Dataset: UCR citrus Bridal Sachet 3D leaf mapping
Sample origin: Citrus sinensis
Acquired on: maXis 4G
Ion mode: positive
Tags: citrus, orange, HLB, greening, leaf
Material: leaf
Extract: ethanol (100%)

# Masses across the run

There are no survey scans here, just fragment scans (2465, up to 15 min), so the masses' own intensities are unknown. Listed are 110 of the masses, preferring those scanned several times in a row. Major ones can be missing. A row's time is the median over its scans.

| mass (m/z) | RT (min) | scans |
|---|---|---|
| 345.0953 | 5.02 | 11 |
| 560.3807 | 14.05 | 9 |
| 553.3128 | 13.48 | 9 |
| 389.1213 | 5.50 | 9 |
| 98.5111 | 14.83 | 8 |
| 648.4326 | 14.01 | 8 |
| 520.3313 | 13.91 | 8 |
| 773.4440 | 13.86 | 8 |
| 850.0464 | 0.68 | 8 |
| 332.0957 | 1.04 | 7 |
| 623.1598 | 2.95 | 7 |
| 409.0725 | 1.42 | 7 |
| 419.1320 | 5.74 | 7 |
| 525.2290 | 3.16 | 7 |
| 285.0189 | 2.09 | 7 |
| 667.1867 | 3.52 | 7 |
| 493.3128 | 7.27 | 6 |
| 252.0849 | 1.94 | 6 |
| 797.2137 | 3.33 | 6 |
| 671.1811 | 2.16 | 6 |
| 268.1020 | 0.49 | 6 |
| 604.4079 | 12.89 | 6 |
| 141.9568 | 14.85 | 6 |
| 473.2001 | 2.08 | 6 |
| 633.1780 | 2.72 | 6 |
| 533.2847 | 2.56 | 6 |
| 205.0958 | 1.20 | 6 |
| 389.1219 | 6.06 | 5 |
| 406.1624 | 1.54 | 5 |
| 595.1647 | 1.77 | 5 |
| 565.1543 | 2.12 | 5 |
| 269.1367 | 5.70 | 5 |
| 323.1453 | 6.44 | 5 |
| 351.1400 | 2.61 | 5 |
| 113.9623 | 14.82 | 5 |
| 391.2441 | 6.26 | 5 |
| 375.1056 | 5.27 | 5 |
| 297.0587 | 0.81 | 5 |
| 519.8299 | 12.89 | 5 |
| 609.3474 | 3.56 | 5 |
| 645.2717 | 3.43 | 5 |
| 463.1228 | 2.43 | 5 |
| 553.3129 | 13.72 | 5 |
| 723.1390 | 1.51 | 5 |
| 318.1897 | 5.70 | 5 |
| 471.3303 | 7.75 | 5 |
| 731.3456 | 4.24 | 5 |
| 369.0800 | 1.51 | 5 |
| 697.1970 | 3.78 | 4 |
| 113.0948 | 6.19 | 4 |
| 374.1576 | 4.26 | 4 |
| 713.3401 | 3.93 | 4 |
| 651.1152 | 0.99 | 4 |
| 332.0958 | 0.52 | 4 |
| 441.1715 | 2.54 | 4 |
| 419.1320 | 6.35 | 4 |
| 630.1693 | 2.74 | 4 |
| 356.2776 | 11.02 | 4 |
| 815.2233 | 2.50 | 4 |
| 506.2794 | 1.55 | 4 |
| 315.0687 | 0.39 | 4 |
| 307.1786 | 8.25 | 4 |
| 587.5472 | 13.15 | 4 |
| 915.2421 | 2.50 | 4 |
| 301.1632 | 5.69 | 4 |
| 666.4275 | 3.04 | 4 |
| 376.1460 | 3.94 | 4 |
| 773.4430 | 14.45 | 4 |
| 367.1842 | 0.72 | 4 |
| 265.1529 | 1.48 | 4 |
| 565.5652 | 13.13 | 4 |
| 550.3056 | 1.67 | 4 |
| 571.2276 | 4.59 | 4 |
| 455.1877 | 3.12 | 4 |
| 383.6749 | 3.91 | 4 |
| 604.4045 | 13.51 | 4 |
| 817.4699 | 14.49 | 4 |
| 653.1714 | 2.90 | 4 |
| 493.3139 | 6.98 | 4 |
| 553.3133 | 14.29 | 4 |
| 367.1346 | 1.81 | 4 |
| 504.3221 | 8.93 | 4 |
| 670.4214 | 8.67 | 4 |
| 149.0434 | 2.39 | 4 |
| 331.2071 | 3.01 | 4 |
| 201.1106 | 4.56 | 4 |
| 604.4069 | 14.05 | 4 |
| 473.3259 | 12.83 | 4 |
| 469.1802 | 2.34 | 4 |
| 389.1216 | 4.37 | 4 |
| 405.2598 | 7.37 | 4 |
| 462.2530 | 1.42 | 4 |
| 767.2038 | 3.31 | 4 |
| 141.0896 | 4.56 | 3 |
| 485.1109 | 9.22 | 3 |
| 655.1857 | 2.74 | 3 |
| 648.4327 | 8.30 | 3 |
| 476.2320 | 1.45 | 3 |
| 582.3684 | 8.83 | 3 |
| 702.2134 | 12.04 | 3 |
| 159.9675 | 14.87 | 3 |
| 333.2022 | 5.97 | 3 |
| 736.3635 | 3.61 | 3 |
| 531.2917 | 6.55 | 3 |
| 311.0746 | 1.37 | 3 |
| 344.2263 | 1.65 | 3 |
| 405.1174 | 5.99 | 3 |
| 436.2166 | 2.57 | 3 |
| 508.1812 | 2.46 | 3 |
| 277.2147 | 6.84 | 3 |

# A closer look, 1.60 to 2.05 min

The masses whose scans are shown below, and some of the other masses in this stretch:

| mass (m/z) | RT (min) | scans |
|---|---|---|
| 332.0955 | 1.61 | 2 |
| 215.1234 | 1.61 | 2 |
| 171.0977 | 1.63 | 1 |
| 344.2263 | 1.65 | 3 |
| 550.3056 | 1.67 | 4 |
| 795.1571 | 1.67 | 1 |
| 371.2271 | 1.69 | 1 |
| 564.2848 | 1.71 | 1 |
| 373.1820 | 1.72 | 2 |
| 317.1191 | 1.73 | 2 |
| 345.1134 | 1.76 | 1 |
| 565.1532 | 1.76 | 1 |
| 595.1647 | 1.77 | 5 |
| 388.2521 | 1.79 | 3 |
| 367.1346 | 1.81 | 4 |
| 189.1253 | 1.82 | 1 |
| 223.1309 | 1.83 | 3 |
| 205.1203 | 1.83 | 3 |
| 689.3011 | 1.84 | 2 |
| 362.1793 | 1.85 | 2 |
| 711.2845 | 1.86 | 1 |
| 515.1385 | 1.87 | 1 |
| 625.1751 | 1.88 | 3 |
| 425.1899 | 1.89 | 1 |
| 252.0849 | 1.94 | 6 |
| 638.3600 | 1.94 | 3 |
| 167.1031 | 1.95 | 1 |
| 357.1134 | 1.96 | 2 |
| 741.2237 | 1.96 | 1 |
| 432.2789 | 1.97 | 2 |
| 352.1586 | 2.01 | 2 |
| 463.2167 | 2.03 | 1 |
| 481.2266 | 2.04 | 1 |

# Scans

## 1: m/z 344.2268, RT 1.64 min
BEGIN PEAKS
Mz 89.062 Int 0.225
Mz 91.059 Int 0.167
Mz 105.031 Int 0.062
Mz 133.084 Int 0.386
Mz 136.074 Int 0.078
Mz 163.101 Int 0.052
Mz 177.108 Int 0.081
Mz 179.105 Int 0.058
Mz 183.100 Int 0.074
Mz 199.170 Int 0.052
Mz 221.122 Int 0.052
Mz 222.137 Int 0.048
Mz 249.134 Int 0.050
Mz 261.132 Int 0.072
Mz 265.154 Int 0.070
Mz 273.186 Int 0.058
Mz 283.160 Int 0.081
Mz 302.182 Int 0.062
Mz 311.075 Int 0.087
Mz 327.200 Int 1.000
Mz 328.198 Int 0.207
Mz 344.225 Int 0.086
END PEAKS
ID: The ion is C14H34NO8+. (p = 0.98). Likely class: Organooxygen compounds. This scan alone may not settle the call.
Fragment ions:
  m/z 344.225 C14H34NO8+ precursor
  m/z 328.198 C13H30NO8+ loss of CH4
  m/z 327.200 C14H31O8+ loss of NH3
  m/z 249.134 C11H21O6+
  m/z 199.170 C12H23O2+
  m/z 183.100 C10H15O3+
  m/z 179.105 C11H15O2+
  m/z 133.084 C6H13O3+

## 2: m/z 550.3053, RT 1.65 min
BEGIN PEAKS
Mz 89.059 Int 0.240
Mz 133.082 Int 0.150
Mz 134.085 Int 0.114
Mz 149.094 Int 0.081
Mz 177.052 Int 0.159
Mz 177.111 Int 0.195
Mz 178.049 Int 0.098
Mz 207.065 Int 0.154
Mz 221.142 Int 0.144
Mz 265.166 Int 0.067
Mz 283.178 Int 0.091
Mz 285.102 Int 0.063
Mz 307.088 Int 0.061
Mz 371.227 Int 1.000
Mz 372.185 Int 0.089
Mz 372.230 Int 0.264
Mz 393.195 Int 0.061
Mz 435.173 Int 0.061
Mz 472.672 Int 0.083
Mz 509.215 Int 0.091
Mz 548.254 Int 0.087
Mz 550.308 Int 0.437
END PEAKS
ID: Likely formula C22H44O14 ([M+NH4]+, ion C22H48NO14+). (p = 0.88). Likely class: Organooxygen compounds. This scan alone may not settle the call.
Fragment ions:
  m/z 550.308 C22H48NO14+ precursor
  m/z 435.173 C15H31O14+
  m/z 372.185 C14H30NO10+
  m/z 371.227 C16H35O9+
  m/z 307.088 C8H19O12+
  m/z 207.065 C11H11O4+
  m/z 178.049 C9H8NO3+
  m/z 177.111 C8H17O4+
  m/z 177.052 C10H9O3+
  m/z 149.094 C10H13O+
  m/z 89.059 C4H9O2+
Possible structures for C22H44O14 [M+NH4]+ (probability):
  OCCOCCOCCOCCOCCOCCOCCOCCOC1OC(CO)C(O)C(O)C1O (in silico) 0.16
  something else 0.84

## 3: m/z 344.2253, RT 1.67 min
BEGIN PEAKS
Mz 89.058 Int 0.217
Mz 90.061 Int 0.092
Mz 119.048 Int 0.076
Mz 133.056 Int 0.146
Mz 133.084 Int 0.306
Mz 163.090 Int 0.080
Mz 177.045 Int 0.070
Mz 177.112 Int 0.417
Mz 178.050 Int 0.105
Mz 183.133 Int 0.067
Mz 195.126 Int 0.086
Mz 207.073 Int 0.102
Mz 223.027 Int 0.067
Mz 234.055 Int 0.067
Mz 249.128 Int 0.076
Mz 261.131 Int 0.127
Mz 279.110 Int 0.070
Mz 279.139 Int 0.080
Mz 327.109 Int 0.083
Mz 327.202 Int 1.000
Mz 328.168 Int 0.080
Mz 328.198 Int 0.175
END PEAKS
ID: Likely heptaethylene glycol, OCCOCCOCCOCCOCCOCCOCCO (C14H30O8, [M+NH4]+). (p = 0.89). Likely class: Organooxygen compounds. This scan alone may not settle the call.
Fragment ions:
  m/z 328.198 C13H30NO8+ loss of CH4
  m/z 327.202 C14H31O8+ loss of NH3
  m/z 177.112 C8H17O4+ (*CCOCCOCCOCCO)
  m/z 133.084 C6H13O3+ (*CCOCCOCCO)
  m/z 119.048 C8H7O+
Possible structures for C14H30O8 [M+NH4]+ (probability):
  heptaethylene glycol, OCCOCCOCCOCCOCCOCCOCCO 0.89
  something else 0.11

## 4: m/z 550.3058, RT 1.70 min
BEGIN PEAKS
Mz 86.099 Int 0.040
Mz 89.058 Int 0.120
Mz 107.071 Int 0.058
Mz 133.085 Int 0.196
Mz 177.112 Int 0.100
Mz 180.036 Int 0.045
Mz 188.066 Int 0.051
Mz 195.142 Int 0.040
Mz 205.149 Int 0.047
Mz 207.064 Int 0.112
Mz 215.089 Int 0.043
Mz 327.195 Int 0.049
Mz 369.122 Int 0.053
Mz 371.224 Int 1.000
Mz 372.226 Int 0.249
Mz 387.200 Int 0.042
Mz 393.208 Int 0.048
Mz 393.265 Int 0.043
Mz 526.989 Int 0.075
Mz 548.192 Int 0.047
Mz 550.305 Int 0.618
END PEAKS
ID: Likely formula C22H44O14 ([M+NH4]+, ion C22H48NO14+). (p = 0.88). Likely class: Organooxygen compounds. This scan alone may not settle the call.
Fragment ions:
  m/z 550.305 C22H48NO14+ precursor
  m/z 387.200 C19H31O8+
  m/z 371.224 C16H35O9+
  m/z 215.089 C10H15O5+
  m/z 207.064 C11H11O4+
  m/z 177.112 C8H17O4+
  m/z 133.085 C6H13O3+
  m/z 107.071 C4H11O3+
  m/z 89.058 C4H9O2+
Possible structures for C22H44O14 [M+NH4]+ (probability):
  OCCOCCOCCOCCOCCOCCOCCOCCOC1OC(CO)C(O)C(O)C1O (in silico) 0.16
  something else 0.84

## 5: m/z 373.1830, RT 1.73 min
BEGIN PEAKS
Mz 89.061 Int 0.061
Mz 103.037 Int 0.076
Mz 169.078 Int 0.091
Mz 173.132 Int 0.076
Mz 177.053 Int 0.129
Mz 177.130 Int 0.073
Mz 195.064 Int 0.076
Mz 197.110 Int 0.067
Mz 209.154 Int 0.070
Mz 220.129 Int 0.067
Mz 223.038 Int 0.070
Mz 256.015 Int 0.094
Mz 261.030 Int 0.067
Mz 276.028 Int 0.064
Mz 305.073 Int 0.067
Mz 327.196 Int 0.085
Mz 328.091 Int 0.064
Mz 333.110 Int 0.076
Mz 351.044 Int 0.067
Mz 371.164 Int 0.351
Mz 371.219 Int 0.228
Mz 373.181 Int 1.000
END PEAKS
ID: By mass alone: 103.037 C4H7O3+, 89.061 C4H9O2+. Commonly read as 89.061 (polyethylene glycol unit), though other structures fit.

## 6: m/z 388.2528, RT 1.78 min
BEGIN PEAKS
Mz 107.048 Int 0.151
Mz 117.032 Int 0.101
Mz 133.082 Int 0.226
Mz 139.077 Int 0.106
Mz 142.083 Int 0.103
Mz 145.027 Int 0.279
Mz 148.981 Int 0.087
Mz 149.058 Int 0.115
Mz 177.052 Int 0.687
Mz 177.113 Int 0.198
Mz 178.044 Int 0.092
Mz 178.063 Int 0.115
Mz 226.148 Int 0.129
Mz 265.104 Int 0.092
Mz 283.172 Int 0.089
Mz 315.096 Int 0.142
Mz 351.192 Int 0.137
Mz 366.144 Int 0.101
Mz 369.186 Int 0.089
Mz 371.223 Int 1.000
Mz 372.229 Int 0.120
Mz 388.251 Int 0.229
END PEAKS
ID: Likely Octaethylene glycol, OCCOCCOCCOCCOCCOCCOCCOCCO (C16H34O9, [M+NH4]+). (p = 0.85). Likely class: Organooxygen compounds. This scan alone may not settle the call.
Fragment ions:
  m/z 388.251 C16H38NO9+ precursor
  m/z 371.223 C16H35O9+ loss of NH3
  m/z 283.172 C12H27O7+ (*OCCOCCOCCOCCOCCOCCO)
  m/z 177.113 C8H17O4+ (*CCOCCOCCOCCO)
  m/z 177.052 C10H9O3+
  m/z 149.058 C9H9O2+
  m/z 145.027 C9H5O2+
  m/z 117.032 C8H5O+
  m/z 107.048 C7H7O+
Possible structures for C16H34O9 [M+NH4]+ (probability):
  Octaethylene glycol, OCCOCCOCCOCCOCCOCCOCCOCCO 0.85
  something else 0.15

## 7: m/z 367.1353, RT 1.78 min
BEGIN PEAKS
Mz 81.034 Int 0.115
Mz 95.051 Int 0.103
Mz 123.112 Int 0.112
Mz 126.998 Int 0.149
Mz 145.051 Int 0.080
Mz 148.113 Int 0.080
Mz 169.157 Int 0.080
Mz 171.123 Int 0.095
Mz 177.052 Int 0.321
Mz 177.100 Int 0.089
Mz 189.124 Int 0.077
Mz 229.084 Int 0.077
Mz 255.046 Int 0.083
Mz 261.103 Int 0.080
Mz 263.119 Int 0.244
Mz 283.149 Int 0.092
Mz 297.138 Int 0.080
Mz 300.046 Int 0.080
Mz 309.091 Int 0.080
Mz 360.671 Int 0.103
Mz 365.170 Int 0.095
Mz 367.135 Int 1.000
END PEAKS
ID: Tentative composition C16H24NaO8+. This scan alone may not settle the call.

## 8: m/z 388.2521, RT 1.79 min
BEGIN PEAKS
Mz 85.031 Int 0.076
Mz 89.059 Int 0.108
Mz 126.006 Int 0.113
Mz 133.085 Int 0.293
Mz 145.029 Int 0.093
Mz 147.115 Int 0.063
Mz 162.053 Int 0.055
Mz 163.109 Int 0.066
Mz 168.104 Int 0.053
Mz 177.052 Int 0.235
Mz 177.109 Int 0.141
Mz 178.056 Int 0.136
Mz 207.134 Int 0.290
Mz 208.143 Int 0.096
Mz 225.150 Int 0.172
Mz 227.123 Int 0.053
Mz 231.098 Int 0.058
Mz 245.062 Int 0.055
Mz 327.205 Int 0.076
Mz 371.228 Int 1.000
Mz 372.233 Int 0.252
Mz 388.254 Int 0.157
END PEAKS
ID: Likely Octaethylene glycol, OCCOCCOCCOCCOCCOCCOCCOCCO (C16H34O9, [M+NH4]+). (p = 0.85). Likely class: Organooxygen compounds. This scan alone may not settle the call.
Fragment ions:
  m/z 388.254 C16H38NO9+ precursor
  m/z 371.228 C16H35O9+ loss of NH3
  m/z 177.052 C10H9O3+
  m/z 162.053 C9H8NO2+
  m/z 147.115 C11H15+
  m/z 145.029 C9H5O2+
  m/z 133.085 C6H13O3+ (*CCOCCOCCO)
  m/z 89.059 C4H9O2+ (*CCOCCO)
Possible structures for C16H34O9 [M+NH4]+ (probability):
  Octaethylene glycol, OCCOCCOCCOCCOCCOCCOCCOCCO 0.85
  something else 0.15

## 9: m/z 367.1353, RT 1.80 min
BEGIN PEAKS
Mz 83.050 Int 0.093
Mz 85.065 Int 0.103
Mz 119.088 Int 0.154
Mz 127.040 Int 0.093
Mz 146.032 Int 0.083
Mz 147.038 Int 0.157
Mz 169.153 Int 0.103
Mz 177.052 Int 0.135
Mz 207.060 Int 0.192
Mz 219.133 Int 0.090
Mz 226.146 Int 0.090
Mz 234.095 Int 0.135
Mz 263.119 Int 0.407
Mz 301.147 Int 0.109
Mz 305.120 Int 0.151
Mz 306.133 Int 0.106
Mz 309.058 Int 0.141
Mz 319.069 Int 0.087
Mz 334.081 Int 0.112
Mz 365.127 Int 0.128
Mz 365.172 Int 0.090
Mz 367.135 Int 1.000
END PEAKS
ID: Tentative composition C16H24NaO8+. This scan alone may not settle the call.

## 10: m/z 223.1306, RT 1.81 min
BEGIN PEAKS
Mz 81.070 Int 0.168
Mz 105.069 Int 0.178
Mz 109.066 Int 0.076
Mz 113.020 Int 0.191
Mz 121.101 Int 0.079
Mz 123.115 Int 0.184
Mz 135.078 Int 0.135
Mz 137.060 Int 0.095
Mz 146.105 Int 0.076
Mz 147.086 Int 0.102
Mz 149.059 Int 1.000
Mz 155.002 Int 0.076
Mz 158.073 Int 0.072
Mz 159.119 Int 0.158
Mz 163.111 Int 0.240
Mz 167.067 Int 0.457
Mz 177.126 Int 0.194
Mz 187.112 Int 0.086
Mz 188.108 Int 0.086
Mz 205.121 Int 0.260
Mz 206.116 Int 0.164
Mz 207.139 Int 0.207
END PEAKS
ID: The ion is C13H19O3+. This scan alone may not settle the call. (p = 0.98).
Fragment ions:
  m/z 205.121 C13H17O2+ loss of H2O
  m/z 187.112 C13H15O+ loss of 2 H2O
  m/z 177.126 C12H17O+ loss of CH2O2
  m/z 163.111 C11H15O+ loss of C2H4O2
  m/z 149.059 C9H9O2+ loss of C4H10O
  m/z 137.060 C8H9O2+ loss of C5H10O
  m/z 123.115 C9H15+
  m/z 121.101 C9H13+
  m/z 109.066 C7H9O+
  m/z 105.069 C8H9+
  m/z 81.070 C6H9+

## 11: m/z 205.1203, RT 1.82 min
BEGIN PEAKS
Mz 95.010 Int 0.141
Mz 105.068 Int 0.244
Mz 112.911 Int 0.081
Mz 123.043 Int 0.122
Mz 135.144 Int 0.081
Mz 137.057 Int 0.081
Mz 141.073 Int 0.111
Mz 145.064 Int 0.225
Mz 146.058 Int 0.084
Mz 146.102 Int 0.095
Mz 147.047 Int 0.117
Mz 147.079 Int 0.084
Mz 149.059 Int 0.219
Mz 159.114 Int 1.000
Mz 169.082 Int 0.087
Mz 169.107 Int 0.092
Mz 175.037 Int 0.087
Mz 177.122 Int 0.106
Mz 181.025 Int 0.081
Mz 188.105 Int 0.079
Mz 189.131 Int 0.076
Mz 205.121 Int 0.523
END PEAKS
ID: The ion is C13H17O2+. This scan alone may not settle the call.

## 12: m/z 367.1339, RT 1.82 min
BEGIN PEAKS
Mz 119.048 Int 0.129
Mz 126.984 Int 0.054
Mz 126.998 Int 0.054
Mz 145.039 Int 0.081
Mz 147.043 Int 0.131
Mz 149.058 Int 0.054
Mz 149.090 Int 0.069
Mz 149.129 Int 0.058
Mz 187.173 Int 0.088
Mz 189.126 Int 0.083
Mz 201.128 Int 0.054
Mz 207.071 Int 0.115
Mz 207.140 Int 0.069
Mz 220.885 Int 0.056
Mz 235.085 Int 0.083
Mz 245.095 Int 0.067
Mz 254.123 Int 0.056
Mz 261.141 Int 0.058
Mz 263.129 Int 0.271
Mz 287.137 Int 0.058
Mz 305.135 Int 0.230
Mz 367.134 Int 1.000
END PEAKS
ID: Tentative composition C16H24NaO8+. This scan alone may not settle the call.

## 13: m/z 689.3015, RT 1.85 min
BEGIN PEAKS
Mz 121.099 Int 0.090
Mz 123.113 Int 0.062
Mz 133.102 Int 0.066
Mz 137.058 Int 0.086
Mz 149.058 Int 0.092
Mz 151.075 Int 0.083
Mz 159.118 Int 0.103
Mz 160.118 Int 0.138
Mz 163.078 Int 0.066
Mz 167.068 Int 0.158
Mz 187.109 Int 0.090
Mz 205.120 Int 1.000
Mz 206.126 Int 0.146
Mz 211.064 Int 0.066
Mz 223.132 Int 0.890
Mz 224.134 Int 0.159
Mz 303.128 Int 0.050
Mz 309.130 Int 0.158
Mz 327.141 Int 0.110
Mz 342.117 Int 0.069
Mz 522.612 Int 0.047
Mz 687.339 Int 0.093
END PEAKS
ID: Tentative composition C32H49O16+. (p = 0.62).
Fragment ions:
  m/z 327.141 C16H23O7+
  m/z 309.130 C16H21O6+
  m/z 303.128 C10H23O10+
  m/z 223.132 C13H19O3+
  m/z 205.120 C13H17O2+
  m/z 167.068 C9H11O3+
  m/z 151.075 C9H11O2+
  m/z 149.058 C9H9O2+
  m/z 137.058 C8H9O2+
  m/z 133.102 C10H13+

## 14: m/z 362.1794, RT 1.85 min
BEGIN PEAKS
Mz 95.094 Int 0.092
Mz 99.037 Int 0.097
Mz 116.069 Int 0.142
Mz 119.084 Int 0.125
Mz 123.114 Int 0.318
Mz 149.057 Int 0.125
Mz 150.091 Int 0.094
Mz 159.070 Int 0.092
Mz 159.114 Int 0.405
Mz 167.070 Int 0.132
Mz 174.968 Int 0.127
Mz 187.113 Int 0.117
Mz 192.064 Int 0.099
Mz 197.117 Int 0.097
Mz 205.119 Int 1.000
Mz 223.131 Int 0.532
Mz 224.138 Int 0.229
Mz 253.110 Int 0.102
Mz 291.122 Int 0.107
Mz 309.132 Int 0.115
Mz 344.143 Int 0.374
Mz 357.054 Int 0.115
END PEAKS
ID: The ion is C16H28NO8+. This scan alone may not settle the call. Much of the strong signal is not assigned to this ion.

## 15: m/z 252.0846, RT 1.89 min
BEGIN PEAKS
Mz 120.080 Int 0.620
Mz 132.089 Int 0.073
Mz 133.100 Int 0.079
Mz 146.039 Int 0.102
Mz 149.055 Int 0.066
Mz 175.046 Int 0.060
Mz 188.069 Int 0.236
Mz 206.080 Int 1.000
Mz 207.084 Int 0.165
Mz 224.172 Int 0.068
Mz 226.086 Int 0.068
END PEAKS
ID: [M+H]+ of C12H13NO5; best candidate, uncertain: n-carboxyacetyl-d-phenylalanine, O=C(O)CC(=O)NC(Cc1ccccc1)C(=O)O. (p = 0.70). Likely class: Carboxylic acids and derivatives.
Fragment ions:
  m/z 206.080 C11H12NO3+ loss of CH2O2
  m/z 188.069 C11H10NO2+ loss of CH2O2 + H2O
  m/z 133.100 C10H13+
  m/z 120.080 C8H10N+
Possible structures for C12H13NO5 [M+H]+ (probability):
  n-carboxyacetyl-d-phenylalanine, O=C(O)CC(=O)NC(Cc1ccccc1)C(=O)O 0.70
  something else 0.30

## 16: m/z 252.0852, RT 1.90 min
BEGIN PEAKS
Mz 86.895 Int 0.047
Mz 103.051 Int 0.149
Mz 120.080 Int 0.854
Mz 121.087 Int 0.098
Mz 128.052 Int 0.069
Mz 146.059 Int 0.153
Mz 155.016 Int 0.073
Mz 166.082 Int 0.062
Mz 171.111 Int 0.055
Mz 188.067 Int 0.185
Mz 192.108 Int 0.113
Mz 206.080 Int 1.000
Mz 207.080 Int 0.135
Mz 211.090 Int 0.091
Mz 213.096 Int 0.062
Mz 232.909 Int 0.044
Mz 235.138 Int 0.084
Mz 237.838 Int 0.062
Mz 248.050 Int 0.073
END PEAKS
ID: [M+H]+ of C12H13NO5; best candidate, uncertain: n-carboxyacetyl-d-phenylalanine, O=C(O)CC(=O)NC(Cc1ccccc1)C(=O)O. (p = 0.66). Likely class: Carboxylic acids and derivatives. This scan alone may not settle the call.
Fragment ions:
  m/z 206.080 C11H12NO3+ loss of CH2O2
  m/z 146.059 C9H8NO+
  m/z 120.080 C8H10N+
Possible structures for C12H13NO5 [M+H]+ (probability):
  n-carboxyacetyl-d-phenylalanine, O=C(O)CC(=O)NC(Cc1ccccc1)C(=O)O 0.66
  something else 0.34

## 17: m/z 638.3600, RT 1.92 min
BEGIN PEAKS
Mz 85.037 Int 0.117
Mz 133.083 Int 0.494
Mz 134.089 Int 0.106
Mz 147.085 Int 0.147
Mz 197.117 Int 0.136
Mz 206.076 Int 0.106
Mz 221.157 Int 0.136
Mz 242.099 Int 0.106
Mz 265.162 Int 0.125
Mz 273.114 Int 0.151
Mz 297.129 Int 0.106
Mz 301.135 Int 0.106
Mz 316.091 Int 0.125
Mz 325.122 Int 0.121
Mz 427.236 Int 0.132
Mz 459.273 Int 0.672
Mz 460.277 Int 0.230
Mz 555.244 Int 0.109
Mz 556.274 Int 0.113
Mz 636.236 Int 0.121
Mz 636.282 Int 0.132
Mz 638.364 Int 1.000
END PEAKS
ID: The ion is C26H56NO16+. This scan alone may not settle the call.

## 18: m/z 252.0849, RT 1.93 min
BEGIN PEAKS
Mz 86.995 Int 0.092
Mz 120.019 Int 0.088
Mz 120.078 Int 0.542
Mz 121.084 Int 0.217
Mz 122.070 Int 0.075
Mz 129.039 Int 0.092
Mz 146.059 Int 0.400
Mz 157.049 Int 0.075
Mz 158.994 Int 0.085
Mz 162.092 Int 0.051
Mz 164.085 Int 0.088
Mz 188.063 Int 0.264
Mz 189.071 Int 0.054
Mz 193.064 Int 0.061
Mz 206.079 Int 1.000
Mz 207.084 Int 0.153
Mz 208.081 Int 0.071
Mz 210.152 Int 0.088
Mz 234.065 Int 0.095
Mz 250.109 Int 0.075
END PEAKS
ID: Likely formula C12H13NO5 ([M+H]+, ion C12H14NO5+). This scan alone may not settle the call. (p = 0.80).
Fragment ions:
  m/z 206.079 C11H12NO3+ loss of CH2O2
  m/z 162.092 C10H12NO+ loss of C2H2O4
  m/z 157.049 C7H9O4+ loss of C5H5NO
  m/z 146.059 C9H8NO+

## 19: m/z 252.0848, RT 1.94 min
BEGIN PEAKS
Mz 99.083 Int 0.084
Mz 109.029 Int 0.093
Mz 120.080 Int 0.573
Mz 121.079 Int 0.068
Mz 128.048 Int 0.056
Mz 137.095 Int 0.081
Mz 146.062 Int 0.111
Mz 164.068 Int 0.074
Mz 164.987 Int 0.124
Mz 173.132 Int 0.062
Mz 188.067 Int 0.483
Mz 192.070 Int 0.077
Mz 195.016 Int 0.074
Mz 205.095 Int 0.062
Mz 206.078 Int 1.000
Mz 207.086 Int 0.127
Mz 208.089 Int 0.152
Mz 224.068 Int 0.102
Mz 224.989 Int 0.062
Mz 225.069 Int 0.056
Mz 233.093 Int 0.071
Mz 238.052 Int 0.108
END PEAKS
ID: The ion is C12H14NO5+. This scan alone may not settle the call.

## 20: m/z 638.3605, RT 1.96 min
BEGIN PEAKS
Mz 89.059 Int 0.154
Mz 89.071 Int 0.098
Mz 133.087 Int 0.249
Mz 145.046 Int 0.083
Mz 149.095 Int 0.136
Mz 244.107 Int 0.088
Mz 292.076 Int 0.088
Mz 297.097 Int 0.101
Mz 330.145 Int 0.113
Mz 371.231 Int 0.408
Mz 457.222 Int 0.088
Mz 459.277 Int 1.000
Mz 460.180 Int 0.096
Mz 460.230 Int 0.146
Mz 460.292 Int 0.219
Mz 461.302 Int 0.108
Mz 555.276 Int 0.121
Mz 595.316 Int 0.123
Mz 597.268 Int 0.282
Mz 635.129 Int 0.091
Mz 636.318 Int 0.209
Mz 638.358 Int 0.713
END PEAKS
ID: The ion is C26H56NO16+. (p = 0.95). Likely class: Organooxygen compounds. This scan alone may not settle the call.
Fragment ions:
  m/z 638.358 C26H56NO16+ precursor
  m/z 595.316 C24H51O16+ loss of C2H5N
  m/z 460.292 C23H42NO8+
  m/z 459.277 C20H43O11+
  m/z 297.097 C14H17O7+
  m/z 149.095 C10H13O+
  m/z 89.059 C4H9O2+

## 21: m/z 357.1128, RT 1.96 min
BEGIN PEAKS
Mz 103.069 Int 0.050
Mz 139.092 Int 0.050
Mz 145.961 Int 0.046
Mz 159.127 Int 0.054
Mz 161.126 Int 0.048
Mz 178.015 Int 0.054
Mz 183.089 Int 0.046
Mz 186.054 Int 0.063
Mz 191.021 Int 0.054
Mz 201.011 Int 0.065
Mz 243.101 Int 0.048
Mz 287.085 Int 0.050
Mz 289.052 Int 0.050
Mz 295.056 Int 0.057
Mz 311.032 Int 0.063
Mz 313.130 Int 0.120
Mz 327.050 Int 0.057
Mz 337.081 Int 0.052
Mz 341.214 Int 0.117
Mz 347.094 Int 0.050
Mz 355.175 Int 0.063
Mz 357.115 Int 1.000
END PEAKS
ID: The ion is C14H22NaO9+. This ion alone may not settle the call.

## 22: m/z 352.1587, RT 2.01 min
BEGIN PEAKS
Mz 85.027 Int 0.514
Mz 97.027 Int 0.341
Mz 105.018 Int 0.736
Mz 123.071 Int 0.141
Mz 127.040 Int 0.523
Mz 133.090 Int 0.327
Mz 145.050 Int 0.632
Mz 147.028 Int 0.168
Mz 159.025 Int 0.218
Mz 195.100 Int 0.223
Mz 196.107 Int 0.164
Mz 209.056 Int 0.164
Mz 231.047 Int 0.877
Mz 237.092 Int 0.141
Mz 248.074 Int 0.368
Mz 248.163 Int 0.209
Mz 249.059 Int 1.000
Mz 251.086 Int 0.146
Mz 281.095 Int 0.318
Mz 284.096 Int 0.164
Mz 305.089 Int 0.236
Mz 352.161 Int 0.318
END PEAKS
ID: The ion is C14H26NO9+. (p = 0.99).
Fragment ions:
  m/z 352.161 C14H26NO9+ precursor
  m/z 284.096 C9H18NO9+ loss of C5H8
  m/z 249.059 C9H13O8+
  m/z 248.074 C9H14NO7+
  m/z 195.100 C11H15O3+
  m/z 147.028 C5H7O5+
  m/z 145.050 C6H9O4+
  m/z 105.018 C3H5O4+
  m/z 97.027 C5H5O2+
  m/z 85.027 C4H5O2+

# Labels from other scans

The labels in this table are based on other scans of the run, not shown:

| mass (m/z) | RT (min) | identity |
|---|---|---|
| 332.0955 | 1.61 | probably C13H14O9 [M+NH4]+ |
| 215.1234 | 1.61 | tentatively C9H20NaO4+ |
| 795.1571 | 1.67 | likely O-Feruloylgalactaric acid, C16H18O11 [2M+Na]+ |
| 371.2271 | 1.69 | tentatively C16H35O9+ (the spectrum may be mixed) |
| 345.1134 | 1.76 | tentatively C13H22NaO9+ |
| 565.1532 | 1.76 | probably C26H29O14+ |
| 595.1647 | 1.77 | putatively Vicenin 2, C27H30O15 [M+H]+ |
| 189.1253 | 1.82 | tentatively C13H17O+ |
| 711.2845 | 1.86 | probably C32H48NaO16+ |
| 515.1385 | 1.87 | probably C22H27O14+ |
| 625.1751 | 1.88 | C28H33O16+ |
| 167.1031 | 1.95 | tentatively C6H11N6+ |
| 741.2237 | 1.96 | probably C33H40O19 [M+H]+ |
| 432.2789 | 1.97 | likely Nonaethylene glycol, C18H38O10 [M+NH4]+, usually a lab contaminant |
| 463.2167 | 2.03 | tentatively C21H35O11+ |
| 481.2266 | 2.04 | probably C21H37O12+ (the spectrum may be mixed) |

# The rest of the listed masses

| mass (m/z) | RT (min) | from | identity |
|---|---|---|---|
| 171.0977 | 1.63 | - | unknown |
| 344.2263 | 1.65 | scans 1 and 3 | likely heptaethylene glycol, C14H30O8 [M+NH4]+, usually a lab contaminant |
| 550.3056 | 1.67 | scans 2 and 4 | probably C22H44O14 [M+NH4]+ |
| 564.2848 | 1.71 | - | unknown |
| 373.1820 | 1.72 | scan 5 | unknown |
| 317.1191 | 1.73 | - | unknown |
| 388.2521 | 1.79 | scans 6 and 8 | likely Octaethylene glycol, C16H34O9 [M+NH4]+, usually a lab contaminant |
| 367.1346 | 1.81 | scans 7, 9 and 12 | tentatively C16H24NaO8+ |
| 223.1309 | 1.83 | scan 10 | probably C13H19O3+ |
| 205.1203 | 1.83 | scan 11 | probably C13H17O2+ |
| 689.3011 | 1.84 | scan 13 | tentatively C32H49O16+ |
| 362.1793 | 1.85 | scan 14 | probably C16H28NO8+ (the spectrum may be mixed) |
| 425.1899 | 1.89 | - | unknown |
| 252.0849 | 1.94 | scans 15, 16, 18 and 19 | tentatively n-carboxyacetyl-d-phenylalanine, C12H13NO5 [M+H]+ |
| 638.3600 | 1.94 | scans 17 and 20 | probably C26H56NO16+ |
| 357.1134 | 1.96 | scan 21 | probably C14H22NaO9+ |
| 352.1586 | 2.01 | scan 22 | C14H26NO9+ |